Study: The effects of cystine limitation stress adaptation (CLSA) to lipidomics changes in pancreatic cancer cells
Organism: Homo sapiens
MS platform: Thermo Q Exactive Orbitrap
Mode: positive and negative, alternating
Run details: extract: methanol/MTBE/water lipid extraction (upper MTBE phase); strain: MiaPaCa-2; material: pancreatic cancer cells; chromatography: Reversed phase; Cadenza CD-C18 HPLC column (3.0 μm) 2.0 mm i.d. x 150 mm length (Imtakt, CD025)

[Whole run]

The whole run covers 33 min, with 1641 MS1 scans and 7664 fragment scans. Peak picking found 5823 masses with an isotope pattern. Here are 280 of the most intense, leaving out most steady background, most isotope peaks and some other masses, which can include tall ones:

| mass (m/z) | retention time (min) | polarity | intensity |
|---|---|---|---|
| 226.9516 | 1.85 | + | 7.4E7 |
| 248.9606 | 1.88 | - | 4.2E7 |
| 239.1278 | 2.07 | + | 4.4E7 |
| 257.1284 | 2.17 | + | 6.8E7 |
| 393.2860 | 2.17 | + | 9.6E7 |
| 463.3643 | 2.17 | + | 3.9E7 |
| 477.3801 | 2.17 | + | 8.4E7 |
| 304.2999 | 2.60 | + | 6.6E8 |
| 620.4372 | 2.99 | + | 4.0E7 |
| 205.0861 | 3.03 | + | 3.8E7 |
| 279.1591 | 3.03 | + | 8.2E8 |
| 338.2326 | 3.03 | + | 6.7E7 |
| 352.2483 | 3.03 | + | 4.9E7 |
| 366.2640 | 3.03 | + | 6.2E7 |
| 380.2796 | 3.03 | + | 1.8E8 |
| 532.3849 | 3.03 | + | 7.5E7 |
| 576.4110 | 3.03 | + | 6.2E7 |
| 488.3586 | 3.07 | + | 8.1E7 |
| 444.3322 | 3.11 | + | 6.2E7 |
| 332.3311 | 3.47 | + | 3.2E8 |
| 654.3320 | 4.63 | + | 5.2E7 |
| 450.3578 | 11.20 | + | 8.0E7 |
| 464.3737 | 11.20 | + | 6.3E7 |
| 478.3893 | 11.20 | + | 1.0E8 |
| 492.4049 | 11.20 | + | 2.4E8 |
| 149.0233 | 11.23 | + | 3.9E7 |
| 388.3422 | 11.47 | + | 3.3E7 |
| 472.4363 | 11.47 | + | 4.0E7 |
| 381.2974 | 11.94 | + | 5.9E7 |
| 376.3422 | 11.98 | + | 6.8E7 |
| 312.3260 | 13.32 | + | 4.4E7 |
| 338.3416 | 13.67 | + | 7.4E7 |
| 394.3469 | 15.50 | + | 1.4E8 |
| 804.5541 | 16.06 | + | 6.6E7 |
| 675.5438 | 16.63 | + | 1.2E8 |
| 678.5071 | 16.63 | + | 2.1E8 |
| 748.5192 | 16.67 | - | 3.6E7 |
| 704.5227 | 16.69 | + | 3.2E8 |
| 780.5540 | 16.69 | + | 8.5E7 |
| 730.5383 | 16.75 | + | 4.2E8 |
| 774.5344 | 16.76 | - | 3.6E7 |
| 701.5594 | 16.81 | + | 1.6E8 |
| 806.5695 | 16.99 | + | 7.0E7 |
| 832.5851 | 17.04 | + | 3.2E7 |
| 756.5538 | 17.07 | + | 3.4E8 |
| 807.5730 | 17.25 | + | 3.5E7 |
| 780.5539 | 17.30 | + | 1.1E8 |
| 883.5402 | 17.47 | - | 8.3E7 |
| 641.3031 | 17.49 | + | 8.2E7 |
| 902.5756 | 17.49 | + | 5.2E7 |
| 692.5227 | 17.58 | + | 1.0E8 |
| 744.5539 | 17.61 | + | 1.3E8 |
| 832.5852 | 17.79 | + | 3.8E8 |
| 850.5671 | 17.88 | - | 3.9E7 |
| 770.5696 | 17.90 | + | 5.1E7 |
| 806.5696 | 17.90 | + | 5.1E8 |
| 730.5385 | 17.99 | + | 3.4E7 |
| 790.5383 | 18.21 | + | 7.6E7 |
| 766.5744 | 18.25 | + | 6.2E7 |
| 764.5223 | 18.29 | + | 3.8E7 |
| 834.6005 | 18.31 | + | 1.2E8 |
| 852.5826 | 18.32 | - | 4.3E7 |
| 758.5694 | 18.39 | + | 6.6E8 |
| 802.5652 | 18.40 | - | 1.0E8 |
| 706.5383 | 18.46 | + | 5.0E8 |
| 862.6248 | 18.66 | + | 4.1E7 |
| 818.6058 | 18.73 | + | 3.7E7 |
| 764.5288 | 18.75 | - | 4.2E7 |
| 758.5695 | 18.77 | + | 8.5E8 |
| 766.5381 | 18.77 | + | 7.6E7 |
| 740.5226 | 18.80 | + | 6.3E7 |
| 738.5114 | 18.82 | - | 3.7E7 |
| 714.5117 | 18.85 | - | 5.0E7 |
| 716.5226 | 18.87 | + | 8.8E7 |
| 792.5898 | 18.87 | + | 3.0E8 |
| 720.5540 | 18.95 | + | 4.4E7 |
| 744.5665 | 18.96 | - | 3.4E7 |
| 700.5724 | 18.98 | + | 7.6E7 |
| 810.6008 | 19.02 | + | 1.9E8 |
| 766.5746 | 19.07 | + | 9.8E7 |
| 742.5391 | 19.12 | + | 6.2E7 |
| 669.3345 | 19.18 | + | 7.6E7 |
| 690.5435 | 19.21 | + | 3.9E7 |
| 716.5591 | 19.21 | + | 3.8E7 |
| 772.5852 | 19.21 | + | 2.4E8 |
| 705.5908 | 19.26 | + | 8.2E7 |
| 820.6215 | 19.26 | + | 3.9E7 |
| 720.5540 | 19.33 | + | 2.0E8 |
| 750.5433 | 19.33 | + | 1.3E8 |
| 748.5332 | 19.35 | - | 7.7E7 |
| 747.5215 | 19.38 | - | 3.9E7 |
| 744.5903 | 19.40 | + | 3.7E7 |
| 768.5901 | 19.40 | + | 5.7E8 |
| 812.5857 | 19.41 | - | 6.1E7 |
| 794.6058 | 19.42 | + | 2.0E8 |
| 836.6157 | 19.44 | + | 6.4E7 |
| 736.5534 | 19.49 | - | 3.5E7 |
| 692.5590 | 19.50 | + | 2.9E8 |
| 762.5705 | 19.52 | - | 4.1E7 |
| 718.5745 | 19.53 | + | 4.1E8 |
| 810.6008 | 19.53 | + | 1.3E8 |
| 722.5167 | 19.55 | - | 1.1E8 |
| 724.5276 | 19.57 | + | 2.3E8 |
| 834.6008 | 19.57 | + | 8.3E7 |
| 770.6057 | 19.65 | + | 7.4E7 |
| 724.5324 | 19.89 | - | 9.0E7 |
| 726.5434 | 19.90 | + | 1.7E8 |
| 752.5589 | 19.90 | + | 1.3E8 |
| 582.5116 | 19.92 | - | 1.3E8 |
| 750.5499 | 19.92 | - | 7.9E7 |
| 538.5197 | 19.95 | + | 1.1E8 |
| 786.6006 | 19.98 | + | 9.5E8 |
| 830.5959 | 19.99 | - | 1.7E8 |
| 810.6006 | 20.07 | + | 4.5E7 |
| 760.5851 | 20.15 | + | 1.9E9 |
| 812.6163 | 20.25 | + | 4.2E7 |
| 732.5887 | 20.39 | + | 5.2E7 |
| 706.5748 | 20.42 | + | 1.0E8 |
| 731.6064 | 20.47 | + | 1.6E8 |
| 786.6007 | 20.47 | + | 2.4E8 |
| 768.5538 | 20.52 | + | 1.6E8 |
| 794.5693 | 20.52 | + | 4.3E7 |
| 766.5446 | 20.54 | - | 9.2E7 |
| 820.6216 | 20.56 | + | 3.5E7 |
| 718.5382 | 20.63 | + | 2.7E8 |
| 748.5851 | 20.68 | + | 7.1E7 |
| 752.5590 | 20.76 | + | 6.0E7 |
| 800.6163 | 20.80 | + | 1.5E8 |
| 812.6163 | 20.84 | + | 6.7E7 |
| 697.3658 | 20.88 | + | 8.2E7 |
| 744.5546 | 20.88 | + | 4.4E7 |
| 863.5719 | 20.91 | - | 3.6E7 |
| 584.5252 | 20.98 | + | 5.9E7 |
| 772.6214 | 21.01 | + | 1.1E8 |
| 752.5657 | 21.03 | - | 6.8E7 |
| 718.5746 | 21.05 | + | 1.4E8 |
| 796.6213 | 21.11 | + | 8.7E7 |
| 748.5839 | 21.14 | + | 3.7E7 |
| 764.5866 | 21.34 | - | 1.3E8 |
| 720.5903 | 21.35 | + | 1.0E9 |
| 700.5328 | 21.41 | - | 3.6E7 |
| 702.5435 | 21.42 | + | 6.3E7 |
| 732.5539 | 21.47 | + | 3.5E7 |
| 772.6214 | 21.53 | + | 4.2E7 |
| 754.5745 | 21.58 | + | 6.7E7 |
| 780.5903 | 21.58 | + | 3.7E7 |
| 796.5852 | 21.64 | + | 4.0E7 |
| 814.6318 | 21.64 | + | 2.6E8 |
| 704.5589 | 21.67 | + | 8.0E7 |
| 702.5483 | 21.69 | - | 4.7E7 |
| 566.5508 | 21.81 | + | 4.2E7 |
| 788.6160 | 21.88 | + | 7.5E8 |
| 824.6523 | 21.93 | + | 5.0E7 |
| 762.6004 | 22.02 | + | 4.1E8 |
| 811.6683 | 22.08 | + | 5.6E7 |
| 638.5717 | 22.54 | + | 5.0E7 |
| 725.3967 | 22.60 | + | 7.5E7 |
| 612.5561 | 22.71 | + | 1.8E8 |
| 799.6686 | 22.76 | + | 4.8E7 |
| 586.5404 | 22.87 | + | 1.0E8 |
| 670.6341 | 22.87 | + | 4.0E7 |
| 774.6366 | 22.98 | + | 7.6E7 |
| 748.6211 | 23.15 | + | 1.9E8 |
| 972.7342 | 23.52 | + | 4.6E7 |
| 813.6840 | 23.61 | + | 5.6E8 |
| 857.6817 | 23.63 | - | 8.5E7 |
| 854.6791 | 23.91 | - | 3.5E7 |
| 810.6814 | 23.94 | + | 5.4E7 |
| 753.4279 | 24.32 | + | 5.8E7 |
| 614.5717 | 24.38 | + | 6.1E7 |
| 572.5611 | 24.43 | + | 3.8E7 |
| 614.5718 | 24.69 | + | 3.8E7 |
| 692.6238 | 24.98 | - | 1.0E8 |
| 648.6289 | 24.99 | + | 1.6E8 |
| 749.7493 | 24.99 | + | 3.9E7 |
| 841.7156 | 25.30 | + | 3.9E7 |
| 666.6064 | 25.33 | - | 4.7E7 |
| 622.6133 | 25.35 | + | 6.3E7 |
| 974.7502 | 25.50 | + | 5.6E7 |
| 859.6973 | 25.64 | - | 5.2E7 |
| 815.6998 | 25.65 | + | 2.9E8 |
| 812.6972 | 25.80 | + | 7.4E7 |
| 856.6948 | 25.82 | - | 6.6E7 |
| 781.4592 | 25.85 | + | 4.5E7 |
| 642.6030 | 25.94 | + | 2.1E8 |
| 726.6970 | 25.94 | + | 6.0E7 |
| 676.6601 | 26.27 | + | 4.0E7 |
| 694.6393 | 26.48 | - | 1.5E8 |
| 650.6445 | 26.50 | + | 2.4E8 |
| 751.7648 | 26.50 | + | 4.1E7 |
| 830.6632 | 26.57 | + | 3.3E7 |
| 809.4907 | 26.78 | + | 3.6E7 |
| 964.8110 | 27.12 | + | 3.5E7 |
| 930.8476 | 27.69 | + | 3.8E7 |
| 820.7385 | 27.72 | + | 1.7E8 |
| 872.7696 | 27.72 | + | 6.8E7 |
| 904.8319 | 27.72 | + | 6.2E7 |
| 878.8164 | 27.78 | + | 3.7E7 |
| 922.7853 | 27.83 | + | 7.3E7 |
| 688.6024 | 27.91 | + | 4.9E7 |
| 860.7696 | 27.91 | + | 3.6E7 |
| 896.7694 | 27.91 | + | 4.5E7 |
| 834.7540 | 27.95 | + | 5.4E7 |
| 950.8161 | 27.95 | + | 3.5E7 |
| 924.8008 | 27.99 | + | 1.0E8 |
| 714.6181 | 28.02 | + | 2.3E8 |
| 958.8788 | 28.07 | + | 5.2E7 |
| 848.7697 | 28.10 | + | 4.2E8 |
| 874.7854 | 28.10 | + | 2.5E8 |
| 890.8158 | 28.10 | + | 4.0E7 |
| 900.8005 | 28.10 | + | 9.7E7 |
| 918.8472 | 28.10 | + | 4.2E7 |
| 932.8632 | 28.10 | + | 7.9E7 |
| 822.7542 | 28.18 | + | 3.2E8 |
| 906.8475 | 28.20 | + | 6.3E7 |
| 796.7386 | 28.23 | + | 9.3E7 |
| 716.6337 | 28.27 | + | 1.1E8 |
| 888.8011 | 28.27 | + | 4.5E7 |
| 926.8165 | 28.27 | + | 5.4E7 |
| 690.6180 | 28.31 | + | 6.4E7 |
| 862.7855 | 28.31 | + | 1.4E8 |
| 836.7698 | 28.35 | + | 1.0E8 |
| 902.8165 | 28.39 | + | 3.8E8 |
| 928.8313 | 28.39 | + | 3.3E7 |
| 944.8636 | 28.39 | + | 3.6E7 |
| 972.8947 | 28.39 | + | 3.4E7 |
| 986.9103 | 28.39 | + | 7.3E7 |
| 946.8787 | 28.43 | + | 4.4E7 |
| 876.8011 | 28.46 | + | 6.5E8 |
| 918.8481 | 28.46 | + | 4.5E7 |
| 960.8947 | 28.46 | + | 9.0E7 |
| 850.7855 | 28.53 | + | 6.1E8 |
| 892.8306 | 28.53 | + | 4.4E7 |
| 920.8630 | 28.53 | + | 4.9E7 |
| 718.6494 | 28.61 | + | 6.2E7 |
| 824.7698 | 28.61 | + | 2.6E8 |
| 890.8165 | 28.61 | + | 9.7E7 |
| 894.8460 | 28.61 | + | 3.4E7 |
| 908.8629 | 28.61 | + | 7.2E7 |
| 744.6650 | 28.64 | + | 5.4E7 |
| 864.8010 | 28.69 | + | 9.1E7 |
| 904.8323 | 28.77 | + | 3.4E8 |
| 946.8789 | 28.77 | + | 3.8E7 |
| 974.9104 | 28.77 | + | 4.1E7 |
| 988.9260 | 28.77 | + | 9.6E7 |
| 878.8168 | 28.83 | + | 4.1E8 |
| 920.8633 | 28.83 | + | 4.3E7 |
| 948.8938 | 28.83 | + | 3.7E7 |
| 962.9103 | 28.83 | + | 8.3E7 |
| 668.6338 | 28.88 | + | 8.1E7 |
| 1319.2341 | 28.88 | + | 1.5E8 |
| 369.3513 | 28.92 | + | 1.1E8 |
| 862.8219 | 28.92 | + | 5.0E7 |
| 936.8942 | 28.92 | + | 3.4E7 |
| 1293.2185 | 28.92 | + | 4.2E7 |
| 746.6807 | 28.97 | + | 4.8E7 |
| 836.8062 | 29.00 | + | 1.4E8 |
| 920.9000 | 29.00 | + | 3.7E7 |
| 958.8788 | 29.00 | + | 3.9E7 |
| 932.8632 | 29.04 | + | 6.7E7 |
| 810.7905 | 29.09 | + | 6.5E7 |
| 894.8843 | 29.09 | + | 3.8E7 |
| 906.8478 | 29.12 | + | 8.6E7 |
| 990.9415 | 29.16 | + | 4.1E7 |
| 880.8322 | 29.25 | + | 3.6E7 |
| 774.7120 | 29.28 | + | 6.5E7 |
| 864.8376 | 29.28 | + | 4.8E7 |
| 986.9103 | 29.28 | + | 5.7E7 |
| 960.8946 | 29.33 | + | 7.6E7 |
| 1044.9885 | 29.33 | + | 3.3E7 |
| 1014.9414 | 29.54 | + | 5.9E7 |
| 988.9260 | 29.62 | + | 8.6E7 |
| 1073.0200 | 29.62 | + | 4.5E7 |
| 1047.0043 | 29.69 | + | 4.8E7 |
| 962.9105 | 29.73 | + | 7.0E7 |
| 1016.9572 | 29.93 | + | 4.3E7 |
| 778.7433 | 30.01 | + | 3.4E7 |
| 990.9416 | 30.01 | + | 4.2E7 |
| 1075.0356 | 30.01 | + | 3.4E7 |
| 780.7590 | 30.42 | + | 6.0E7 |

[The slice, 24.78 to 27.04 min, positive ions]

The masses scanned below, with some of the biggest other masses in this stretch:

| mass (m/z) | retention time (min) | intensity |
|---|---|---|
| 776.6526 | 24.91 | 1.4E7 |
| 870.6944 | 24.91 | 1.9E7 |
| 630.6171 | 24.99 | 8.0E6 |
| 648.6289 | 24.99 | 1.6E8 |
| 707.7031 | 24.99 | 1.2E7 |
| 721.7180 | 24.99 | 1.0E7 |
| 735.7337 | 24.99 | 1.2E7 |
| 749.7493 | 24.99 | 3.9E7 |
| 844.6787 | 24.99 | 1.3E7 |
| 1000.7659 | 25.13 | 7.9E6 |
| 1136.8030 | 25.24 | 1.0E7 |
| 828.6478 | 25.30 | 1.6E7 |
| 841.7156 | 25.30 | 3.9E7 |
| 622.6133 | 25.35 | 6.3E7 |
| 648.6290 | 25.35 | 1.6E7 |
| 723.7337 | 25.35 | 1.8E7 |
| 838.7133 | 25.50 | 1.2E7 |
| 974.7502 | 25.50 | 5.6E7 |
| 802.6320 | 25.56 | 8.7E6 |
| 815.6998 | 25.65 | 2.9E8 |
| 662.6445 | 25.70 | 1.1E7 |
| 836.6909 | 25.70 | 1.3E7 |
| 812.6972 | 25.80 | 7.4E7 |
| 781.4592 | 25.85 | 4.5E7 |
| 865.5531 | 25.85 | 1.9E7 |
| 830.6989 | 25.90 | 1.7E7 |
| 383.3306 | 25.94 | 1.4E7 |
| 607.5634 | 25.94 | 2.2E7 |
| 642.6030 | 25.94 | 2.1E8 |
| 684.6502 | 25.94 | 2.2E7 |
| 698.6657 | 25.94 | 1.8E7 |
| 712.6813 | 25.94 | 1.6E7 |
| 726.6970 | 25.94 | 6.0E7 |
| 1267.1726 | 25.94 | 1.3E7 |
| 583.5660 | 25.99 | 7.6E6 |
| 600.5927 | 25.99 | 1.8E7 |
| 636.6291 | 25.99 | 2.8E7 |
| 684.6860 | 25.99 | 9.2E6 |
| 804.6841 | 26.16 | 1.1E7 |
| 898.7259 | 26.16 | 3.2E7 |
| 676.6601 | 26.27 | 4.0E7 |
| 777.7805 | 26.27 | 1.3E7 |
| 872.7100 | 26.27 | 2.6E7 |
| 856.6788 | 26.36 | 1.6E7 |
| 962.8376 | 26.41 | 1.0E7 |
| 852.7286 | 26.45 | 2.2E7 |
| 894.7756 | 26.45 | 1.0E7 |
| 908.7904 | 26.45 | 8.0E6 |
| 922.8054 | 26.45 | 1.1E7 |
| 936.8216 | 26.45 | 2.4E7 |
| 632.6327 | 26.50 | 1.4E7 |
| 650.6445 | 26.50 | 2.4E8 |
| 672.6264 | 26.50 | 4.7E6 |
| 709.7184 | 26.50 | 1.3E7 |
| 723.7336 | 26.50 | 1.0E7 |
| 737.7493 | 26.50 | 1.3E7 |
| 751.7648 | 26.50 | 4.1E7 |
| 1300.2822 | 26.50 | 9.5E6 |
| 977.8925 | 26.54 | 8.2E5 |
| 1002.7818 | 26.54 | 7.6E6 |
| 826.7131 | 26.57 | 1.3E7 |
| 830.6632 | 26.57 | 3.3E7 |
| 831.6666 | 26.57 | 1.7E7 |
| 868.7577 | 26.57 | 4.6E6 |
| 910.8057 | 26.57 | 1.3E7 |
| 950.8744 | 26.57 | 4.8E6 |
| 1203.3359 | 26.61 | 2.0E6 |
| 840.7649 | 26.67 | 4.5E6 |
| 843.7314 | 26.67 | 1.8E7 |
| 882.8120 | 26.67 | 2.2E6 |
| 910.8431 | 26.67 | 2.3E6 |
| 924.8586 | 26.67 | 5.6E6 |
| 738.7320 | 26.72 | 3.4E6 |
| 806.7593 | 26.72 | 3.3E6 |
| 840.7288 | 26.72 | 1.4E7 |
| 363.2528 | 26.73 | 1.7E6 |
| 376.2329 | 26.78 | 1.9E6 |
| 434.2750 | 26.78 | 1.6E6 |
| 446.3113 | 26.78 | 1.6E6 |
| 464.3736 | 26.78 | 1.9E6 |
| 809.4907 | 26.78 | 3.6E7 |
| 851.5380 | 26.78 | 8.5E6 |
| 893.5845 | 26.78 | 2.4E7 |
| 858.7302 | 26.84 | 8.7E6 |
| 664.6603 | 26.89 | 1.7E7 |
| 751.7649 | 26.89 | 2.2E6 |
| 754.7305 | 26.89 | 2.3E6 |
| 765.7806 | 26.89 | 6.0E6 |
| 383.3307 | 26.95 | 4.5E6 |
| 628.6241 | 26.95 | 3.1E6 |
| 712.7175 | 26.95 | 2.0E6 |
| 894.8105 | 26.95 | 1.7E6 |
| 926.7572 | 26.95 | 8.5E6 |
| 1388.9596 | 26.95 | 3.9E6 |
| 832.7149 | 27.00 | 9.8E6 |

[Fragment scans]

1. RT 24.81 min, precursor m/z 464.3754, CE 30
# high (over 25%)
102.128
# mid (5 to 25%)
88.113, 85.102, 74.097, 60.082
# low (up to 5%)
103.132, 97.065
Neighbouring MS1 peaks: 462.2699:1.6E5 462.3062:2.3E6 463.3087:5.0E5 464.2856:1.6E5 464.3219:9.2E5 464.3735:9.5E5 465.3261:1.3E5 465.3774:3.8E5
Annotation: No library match. Ranked ion formulas (unconfirmed): C28H50NO4+ 0.52. Assuming C28H50NO4+: assigned ions: 102.128 C6H16N+, 88.113 C5H14N+, 85.102 C6H13+, 74.097 C4H12N+, 60.082 C3H10N+. The spectrum may be mixed.

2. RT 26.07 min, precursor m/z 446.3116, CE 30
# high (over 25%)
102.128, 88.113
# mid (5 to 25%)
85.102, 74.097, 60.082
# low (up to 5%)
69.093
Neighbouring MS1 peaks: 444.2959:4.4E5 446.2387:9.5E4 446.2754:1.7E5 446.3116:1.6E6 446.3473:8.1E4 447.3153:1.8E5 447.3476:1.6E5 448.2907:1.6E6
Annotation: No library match. Ranked ion formulas (unconfirmed): C23H44NO7+ 0.89. Assuming C23H44NO7+: peaks explained: 102.128 C6H16N+, 88.113 C5H14N+, 85.102 C6H13+, 74.097 C4H12N+, 60.082 C3H10N+.

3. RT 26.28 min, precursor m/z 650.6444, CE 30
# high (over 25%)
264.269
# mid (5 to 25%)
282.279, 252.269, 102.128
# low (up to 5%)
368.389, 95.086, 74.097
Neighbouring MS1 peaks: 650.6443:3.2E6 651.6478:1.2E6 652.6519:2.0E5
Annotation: Fragments are those of a ceramide. Mass fits Cer 18:1;O2/24:0, C42H83NO3, as [M+H]+.
Fragment ions:
102.128 C6H16N+
252.269 C17H34N+
264.269 C18H34N+
282.279 C18H36NO+

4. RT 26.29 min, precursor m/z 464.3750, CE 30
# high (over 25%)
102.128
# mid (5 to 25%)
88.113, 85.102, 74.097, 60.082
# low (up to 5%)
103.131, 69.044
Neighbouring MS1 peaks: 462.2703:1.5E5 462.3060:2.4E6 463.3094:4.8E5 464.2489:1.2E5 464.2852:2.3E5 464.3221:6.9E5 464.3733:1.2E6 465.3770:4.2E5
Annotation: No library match. Ranked ion formulas (unconfirmed): C28H50NO4+ 0.67. Assuming C28H50NO4+: peaks explained: 102.128 C6H16N+, 88.113 C5H14N+, 85.102 C6H13+, 74.097 C4H12N+, 60.082 C3H10N+.

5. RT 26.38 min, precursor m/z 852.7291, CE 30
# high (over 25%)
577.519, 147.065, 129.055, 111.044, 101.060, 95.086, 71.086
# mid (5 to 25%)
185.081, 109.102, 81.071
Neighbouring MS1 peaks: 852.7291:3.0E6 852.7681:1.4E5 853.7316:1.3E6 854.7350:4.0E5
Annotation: Tentative composition C51H98NO8+.
Fragment ions:
71.086 C5H11+
81.071 C6H9+
95.086 C7H11+
101.060 C5H9O2+
109.102 C8H13+
111.044 C6H7O2+
129.055 C6H9O3+
147.065 C6H11O4+
185.081 C9H13O4+
577.519 C37H69O4+

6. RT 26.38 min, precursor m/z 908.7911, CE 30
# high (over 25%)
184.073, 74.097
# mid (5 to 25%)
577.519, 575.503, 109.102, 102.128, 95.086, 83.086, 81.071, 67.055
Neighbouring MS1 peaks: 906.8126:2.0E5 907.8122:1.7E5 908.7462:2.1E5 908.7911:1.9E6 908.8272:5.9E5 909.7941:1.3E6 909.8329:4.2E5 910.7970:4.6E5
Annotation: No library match. Formula: undetermined. Small ions: 109.102 C8H13+, 102.128 C6H16N+, 95.086 C7H11+, 83.086 C6H11+, 81.071 C6H9+, 74.097 C4H12N+, 67.055 C5H7+.

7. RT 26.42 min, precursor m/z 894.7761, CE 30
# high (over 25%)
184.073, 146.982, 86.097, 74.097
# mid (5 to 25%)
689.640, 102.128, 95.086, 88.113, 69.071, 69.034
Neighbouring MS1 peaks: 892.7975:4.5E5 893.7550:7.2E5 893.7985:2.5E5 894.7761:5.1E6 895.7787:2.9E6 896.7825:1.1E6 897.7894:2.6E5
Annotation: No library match. Formula: undetermined. Small ions: 102.128 C6H16N+, 95.086 C7H11+, 88.113 C5H14N+, 86.097 C5H12N+, 74.097 C4H12N+, 69.071 C5H9+, 69.034 C4H5O+.

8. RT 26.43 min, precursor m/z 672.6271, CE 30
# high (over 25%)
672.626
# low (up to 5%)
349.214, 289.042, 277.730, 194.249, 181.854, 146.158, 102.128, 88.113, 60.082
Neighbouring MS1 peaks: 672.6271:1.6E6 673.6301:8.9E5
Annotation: Appears at about the same time as scan 3, and the two masses fit one molecule, C42H83NO3, as [M+H]+ there and [M+Na]+ here. So this ion is probably C42H83NNaO3+.

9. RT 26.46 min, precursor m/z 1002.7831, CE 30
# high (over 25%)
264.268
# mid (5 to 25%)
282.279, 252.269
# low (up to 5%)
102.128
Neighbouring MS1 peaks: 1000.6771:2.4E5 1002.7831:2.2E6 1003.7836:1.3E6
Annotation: Tentatively the lipid Hex2Cer 44:1;O2 (C56H107NO13, [M+H]+). Estimated probability 0.55.
Fragment ions:
252.269 C17H34N+
264.268 C18H34N+
282.279 C18H36NO+

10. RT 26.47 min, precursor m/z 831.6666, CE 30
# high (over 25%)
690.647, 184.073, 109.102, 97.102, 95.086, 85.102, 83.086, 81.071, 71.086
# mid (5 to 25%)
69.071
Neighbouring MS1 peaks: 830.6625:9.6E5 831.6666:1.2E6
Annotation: Composition C47H93NO8P+; not identified further. Estimated probability 0.97. Likely class: Glycerophospholipids. The selected precursor is its M+1 isotope peak.

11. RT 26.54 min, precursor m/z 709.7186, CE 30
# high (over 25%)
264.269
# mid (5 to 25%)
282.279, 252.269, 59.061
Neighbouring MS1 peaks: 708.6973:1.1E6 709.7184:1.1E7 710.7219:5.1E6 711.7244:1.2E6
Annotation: Likely formula C45H89NO3 ([M+NH4]+, ion C45H93N2O3+). Estimated probability 0.85.
Fragment ions:
59.061 C2H7N2+
252.269 C17H34N+
264.269 C18H34N+
282.279 C18H36NO+

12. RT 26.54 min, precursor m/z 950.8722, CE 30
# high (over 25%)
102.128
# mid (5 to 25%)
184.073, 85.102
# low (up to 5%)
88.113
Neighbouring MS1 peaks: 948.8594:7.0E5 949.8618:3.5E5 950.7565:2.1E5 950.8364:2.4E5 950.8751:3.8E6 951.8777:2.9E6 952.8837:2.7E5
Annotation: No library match. Formula: undetermined. Small ions: 102.128 C6H16N+, 85.102 C6H13+.

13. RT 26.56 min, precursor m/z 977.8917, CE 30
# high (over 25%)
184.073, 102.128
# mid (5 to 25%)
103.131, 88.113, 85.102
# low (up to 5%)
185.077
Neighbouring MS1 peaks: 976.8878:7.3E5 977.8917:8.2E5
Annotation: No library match. Formula: undetermined. Small ions: 102.128 C6H16N+, 88.113 C5H14N+, 85.102 C6H13+.

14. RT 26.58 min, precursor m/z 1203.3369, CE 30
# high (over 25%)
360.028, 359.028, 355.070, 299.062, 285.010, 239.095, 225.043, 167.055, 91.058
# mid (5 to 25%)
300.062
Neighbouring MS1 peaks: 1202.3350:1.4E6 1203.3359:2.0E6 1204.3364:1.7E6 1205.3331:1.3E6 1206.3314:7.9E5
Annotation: Reads as siloxane background ion. Estimated probability 0.95.

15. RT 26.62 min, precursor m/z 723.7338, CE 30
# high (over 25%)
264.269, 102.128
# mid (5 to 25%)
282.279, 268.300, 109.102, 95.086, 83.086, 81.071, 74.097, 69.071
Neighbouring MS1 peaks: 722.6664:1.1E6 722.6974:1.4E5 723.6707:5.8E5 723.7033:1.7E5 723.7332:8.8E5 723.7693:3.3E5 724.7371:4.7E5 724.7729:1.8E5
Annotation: Likely formula C46H91NO3 ([M+NH4]+, ion C46H95N2O3+). Estimated probability 0.77. The spectrum may be mixed.
Fragment ions:
69.071 C5H9+
74.097 C4H12N+
81.071 C6H9+
83.086 C6H11+
95.086 C7H11+
102.128 C6H16N+
109.102 C8H13+
264.269 C18H34N+
268.300 C18H38N+
282.279 C18H36NO+

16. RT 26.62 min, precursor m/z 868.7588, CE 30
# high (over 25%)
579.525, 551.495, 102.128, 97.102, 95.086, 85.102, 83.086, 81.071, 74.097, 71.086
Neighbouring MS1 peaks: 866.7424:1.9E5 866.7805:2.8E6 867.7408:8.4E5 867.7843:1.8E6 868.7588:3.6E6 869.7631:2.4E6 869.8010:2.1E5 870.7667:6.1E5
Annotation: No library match. Formula: undetermined. Small ions: 102.128 C6H16N+, 97.102 C7H13+, 95.086 C7H11+, 85.102 C6H13+, 83.086 C6H11+, 81.071 C6H9+, 74.097 C4H12N+, 71.086 C5H11+.

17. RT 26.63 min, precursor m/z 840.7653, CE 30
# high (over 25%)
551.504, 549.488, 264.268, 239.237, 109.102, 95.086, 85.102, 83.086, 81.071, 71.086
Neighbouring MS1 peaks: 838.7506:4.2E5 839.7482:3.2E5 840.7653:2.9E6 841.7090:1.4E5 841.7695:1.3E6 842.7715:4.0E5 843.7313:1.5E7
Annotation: Composition C51H102NO7+; not identified further. Estimated probability 0.92. Likely class: Glycerolipids.
Fragment ions:
71.086 C5H11+
81.071 C6H9+
83.086 C6H11+
85.102 C6H13+
95.086 C7H11+
109.102 C8H13+
239.237 C16H31O+
264.268 C18H34N+
551.504 C35H67O4+

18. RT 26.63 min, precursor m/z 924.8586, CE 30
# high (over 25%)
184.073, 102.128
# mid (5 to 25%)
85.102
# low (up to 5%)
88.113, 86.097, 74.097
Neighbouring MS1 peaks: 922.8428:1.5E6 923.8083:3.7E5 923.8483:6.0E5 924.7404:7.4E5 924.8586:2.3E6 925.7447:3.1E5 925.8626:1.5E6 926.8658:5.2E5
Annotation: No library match. Formula: undetermined. Small ions: 102.128 C6H16N+, 85.102 C6H13+.

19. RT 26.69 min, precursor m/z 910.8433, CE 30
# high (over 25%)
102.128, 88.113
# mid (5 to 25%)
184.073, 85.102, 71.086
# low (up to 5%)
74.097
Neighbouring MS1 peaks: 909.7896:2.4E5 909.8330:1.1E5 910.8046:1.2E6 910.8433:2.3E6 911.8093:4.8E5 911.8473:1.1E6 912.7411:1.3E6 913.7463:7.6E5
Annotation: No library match. Formula: undetermined. Small ions: 102.128 C6H16N+, 88.113 C5H14N+, 85.102 C6H13+, 71.086 C5H11+.

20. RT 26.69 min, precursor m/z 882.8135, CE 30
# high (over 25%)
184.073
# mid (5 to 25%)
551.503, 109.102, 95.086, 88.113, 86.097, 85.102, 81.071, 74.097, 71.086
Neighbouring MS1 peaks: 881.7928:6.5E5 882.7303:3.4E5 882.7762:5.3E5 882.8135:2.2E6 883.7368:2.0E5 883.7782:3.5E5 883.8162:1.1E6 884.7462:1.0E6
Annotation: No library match. Formula: undetermined. Small ions: 109.102 C8H13+, 95.086 C7H11+, 88.113 C5H14N+, 86.097 C5H12N+, 85.102 C6H13+, 81.071 C6H9+, 74.097 C4H12N+, 71.086 C5H11+.

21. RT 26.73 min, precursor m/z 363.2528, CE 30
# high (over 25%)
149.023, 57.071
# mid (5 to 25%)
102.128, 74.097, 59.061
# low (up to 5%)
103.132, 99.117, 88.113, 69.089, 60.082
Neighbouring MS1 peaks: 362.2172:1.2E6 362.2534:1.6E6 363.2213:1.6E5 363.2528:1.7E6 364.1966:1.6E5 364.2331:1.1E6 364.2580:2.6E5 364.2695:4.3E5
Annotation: Tentative composition C22H35O4+. This spectrum alone may not be enough to confirm it. Estimated probability 0.71.
Fragment ions:
57.071 C4H9+
149.023 C8H5O3+
Chance of each structure for C22H34O4 [M+H]+:
18% Diisoheptyl phthalate, CC(C)CCCCOC(=O)c1ccccc1C(=O)OCCCCC(C)C
10% Diheptyl phthalate, CCCCCCCOC(=O)c1ccccc1C(=O)OCCCCCCC
72% not listed

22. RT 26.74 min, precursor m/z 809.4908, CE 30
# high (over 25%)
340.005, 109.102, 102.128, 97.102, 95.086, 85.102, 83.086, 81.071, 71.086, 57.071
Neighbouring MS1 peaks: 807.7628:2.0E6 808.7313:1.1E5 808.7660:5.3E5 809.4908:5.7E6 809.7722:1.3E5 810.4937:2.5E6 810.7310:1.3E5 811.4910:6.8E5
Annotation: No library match. Formula: undetermined. Small ions: 109.102 C8H13+, 102.128 C6H16N+, 97.102 C7H13+, 95.086 C7H11+, 85.102 C6H13+, 83.086 C6H11+, 81.071 C6H9+, 71.086 C5H11+.

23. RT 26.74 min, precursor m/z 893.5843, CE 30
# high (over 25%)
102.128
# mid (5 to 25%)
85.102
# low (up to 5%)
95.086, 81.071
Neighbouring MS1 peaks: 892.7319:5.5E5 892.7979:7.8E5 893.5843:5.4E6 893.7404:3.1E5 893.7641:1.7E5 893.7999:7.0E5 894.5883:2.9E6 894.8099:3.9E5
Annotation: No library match. Formula: undetermined. Small ions: 102.128 C6H16N+, 85.102 C6H13+.

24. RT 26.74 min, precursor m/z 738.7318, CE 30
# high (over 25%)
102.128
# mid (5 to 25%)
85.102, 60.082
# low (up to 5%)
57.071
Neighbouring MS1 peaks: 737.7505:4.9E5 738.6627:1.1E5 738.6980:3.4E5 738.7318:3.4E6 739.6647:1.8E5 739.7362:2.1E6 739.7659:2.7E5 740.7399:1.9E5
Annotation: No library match. Ranked ion formulas (unconfirmed): C47H96NO4+ 0.70. Small ions: 102.128 C6H16N+, 85.102 C6H13+, 60.082 C3H10N+.

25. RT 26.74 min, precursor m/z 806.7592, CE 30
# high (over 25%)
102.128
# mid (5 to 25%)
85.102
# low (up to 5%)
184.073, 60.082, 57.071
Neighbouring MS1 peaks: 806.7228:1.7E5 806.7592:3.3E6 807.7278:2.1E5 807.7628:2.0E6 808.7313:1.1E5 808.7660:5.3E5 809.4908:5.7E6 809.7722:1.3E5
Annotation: Tentative composition C51H100NO5+. Estimated probability 0.81.
Fragment ions:
85.102 C6H13+

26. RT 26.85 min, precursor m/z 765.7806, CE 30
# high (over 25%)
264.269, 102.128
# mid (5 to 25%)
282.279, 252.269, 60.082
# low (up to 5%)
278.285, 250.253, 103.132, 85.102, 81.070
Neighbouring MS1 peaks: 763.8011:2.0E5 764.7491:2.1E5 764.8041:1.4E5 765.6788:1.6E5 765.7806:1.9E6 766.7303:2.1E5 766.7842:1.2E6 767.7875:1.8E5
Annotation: Likely formula C49H97NO3 ([M+NH4]+, ion C49H101N2O3+). Estimated probability 0.77.
Fragment ions:
60.082 C3H10N+
102.128 C6H16N+
250.253 C17H32N+
252.269 C17H34N+
264.269 C18H34N+
282.279 C18H36NO+

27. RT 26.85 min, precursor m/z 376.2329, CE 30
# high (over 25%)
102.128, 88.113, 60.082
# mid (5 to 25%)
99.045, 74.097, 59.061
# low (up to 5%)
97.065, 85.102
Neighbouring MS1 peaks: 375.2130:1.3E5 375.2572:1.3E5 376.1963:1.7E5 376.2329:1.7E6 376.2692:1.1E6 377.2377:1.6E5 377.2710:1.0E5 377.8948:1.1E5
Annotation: Tentative composition C18H34NO7+. This spectrum alone may not be enough to confirm it. Estimated probability 0.78.
Fragment ions:
85.102 C6H13+
97.065 C6H9O+
99.045 C5H7O2+

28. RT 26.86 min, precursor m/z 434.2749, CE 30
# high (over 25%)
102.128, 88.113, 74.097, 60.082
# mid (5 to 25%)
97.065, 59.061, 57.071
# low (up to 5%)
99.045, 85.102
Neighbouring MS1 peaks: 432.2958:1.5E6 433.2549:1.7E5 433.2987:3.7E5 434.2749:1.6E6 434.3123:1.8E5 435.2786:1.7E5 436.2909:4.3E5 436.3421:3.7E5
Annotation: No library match. Ranked ion formulas (unconfirmed): C21H40NO8+ 0.87. Assuming C21H40NO8+: assigned ions: 97.065 C6H9O+, 85.102 C6H13+, 57.071 C4H9+.

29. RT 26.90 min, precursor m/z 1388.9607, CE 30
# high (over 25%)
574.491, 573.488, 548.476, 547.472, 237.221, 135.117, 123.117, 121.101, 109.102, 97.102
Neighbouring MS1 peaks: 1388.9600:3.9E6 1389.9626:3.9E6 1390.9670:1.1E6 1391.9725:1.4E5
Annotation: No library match. Formula: undetermined. Small ions: 135.117 C10H15+, 123.117 C9H15+, 121.101 C9H13+, 109.102 C8H13+, 97.102 C7H13+.

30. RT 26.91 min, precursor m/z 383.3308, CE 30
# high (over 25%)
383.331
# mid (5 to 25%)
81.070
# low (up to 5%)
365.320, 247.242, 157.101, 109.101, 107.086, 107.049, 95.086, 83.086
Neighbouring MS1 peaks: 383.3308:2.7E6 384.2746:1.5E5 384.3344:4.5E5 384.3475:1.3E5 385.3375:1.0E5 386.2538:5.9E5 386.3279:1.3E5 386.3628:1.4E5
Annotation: [M+H]+ of C27H42O; a weak lead is 3,5-cholestadien-7-one, CC(C)CCCC(C)C1CCC2C3C(=O)C=C4C=CCCC4(C)C3CCC12C or something close to it. Estimated probability 0.51. Likely class: Steroids and steroid derivatives.
Fragment ions:
81.070 C6H9+
83.086 C6H11+
95.086 C7H11+
107.049 C7H7O+
107.086 C8H11+
109.101 C8H13+
157.101 C12H13+
247.242 C18H31+
365.320 C27H41+ (loss of H2O)
383.331 C27H43O+ (precursor)
Chance of each structure for C27H42O [M+H]+:
23% 3,5-cholestadien-7-one, CC(C)CCCC(C)C1CCC2C3C(=O)C=C4C=CCCC4(C)C3CCC12C
20% CC(C)CCCC(C)C1CCC2C3=CC=C4CC(=O)CCC4(C)C3CCC21C
6% CC(C)CCCC(C)C1CCC2C3=CC(=O)C4CC=CCC4(C)C3CCC21C
51% not listed

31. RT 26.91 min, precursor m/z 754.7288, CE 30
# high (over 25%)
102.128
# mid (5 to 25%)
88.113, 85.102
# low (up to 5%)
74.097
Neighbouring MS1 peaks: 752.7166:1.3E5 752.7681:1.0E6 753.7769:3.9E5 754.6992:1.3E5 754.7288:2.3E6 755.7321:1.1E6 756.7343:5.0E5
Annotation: Tentative composition C47H96NO5+. Estimated probability 0.68.
Fragment ions:
85.102 C6H13+

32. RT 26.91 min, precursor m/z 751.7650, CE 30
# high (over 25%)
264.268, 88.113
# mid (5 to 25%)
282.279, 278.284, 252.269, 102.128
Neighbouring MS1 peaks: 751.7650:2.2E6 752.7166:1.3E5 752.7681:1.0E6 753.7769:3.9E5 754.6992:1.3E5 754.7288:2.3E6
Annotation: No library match. Ranked ion formulas (unconfirmed): C48H99N2O3+ 0.61. Top candidate: [M+H]+ of C48H98N2O3. Assuming C48H99N2O3+: peaks explained: 282.279 C18H36NO+, 278.284 C19H36N+, 264.268 C18H34N+, 252.269 C17H34N+, 102.128 C6H16N+, 88.113 C5H14N+.

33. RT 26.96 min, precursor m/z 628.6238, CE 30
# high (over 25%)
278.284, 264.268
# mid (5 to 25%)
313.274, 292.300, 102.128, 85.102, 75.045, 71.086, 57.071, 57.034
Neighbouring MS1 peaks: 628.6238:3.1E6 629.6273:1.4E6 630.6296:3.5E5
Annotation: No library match. Ranked ion formulas (unconfirmed): C39H82NO4+ 0.79. Assuming C39H82NO4+: fragment formulas: 313.274 C19H37O3+, 292.300 C20H38N+, 278.284 C19H36N+, 264.268 C18H34N+, 85.102 C6H13+, 75.045 C3H7O2+, 71.086 C5H11+, 57.071 C4H9+, 57.034 C3H5O+.

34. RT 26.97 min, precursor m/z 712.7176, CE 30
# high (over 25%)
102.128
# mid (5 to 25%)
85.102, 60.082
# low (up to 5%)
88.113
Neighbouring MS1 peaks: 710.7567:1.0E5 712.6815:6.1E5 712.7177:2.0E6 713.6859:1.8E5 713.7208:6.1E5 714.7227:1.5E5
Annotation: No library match. Ranked ion formulas (unconfirmed): C45H94NO4+ 0.86. Small ions: 102.128 C6H16N+, 85.102 C6H13+, 60.082 C3H10N+.

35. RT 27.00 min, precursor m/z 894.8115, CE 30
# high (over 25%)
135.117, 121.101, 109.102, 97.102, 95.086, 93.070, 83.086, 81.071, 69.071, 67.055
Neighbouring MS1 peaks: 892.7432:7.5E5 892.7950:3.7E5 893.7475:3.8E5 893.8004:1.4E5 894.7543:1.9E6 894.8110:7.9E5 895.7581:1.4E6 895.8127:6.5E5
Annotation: Tentative composition C55H108NO7+. Estimated probability 0.59. The spectrum may be mixed.
Fragment ions:
67.055 C5H7+
69.071 C5H9+
81.071 C6H9+
83.086 C6H11+
93.070 C7H9+
95.086 C7H11+
97.102 C7H13+
109.102 C8H13+
121.101 C9H13+
135.117 C10H15+

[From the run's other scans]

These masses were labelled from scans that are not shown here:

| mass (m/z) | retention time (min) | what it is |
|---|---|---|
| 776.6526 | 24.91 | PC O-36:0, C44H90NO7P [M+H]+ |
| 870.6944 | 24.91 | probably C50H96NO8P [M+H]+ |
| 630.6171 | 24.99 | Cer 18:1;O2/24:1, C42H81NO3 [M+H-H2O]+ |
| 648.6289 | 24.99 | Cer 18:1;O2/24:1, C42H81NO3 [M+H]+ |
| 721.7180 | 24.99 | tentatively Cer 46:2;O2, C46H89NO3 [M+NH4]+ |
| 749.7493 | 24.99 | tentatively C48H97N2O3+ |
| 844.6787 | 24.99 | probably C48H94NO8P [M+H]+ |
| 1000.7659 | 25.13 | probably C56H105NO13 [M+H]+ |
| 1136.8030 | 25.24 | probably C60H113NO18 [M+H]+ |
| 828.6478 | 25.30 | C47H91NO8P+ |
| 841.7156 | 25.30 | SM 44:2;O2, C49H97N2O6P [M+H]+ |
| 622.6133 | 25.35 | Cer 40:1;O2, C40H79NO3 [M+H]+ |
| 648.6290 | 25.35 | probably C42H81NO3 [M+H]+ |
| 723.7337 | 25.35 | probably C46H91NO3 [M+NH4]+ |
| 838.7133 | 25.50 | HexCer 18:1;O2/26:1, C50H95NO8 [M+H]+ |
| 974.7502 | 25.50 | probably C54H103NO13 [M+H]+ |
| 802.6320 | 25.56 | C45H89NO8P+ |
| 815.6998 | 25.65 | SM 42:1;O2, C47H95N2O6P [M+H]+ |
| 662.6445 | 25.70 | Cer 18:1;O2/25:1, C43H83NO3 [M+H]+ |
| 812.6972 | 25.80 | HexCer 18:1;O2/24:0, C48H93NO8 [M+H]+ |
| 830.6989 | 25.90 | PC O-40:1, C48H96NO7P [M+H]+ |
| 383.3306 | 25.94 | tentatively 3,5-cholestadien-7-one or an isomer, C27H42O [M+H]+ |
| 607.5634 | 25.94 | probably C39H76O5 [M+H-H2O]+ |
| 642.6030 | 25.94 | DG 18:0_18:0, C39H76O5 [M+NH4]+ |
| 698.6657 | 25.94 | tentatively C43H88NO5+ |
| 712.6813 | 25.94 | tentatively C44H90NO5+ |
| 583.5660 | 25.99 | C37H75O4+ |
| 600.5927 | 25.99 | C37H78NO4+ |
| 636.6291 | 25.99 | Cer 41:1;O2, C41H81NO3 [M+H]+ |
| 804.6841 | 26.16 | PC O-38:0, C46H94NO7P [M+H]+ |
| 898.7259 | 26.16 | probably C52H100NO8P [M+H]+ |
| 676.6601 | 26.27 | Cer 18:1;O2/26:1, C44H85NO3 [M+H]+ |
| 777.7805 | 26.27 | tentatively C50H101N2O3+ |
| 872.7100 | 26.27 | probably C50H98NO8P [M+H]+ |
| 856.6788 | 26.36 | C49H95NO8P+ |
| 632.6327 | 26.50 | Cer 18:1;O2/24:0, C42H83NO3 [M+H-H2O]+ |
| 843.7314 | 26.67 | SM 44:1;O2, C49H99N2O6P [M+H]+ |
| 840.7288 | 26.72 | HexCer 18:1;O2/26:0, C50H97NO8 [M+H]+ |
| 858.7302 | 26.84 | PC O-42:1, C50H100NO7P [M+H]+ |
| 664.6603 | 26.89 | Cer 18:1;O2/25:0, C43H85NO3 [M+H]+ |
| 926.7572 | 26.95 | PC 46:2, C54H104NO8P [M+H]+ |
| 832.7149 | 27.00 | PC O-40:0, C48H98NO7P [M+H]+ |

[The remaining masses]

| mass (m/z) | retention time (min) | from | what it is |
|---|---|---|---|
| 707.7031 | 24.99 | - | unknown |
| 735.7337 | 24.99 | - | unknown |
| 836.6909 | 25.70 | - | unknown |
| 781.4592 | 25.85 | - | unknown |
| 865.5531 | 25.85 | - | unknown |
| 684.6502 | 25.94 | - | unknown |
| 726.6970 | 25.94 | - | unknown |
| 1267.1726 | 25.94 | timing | probably [2M+NH4]+ of the molecule that gives 642.6030 (DG 18:0_18:0) |
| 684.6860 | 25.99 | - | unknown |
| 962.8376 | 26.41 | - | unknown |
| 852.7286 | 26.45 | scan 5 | tentatively C51H98NO8+ |
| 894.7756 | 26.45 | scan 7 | unknown |
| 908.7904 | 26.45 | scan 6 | unknown |
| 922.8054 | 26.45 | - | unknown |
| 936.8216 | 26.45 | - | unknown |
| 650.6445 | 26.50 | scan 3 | Cer 18:1;O2/24:0, C42H83NO3 [M+H]+ |
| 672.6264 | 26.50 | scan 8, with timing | probably [M+Na]+ of the molecule that gives 650.6445 (Cer 18:1;O2/24:0) |
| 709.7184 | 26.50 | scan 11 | probably C45H89NO3 [M+NH4]+ |
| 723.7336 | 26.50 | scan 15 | probably C46H91NO3 [M+NH4]+ (the spectrum may be mixed) |
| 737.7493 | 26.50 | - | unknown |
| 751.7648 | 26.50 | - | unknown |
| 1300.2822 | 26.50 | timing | probably [2M+H]+ of the molecule that gives 650.6445 (Cer 18:1;O2/24:0) |
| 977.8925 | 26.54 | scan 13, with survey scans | probably an isotope peak of 976.8909 |
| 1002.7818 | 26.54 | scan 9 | tentatively Hex2Cer 44:1;O2, C56H107NO13 [M+H]+ |
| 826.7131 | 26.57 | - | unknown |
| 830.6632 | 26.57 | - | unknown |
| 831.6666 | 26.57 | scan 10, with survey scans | probably an isotope peak of 830.6632 |
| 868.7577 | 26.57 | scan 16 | unknown |
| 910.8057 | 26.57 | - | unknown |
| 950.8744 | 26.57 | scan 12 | unknown |
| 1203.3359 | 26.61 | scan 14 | probably a siloxane background ion |
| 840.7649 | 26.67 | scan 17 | C51H102NO7+ |
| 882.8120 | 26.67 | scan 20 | unknown |
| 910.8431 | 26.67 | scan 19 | unknown |
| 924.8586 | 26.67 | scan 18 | unknown |
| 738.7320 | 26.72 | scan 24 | unknown |
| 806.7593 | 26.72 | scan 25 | tentatively C51H100NO5+ |
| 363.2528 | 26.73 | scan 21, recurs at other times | tentatively C22H35O4+ (perhaps background, or a peak's tail) |
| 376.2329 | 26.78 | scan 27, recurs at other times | tentatively C18H34NO7+ (perhaps background, or a peak's tail) |
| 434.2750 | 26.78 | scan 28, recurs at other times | unknown (perhaps background, or a peak's tail) |
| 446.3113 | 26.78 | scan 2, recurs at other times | unknown (perhaps background, or a peak's tail) |
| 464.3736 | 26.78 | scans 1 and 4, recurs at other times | unknown (perhaps background, or a peak's tail) |
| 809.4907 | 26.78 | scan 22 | unknown |
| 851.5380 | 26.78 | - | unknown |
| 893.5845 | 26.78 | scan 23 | unknown |
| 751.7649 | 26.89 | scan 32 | unknown |
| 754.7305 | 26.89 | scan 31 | tentatively C47H96NO5+ |
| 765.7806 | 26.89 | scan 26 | probably C49H97NO3 [M+NH4]+ |
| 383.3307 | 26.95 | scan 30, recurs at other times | tentatively 3,5-cholestadien-7-one or an isomer, C27H42O [M+H]+ (perhaps background, or a peak's tail) |
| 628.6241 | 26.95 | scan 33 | unknown |
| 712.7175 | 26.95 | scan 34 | unknown |
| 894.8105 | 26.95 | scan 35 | tentatively C55H108NO7+ (the spectrum may be mixed) |
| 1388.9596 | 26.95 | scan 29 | unknown |

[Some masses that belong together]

- At 25.94 min, 2 masses probably come from one molecule, DG 18:0_18:0 (C39H76O5): 642.6030 [M+NH4]+ and 1267.1726 [2M+NH4]+.
- At 26.50 min, 3 masses probably come from one molecule, Cer 18:1;O2/24:0 (C42H83NO3): 650.6445 [M+H]+, 672.6264 [M+Na]+ and 1300.2822 [2M+H]+.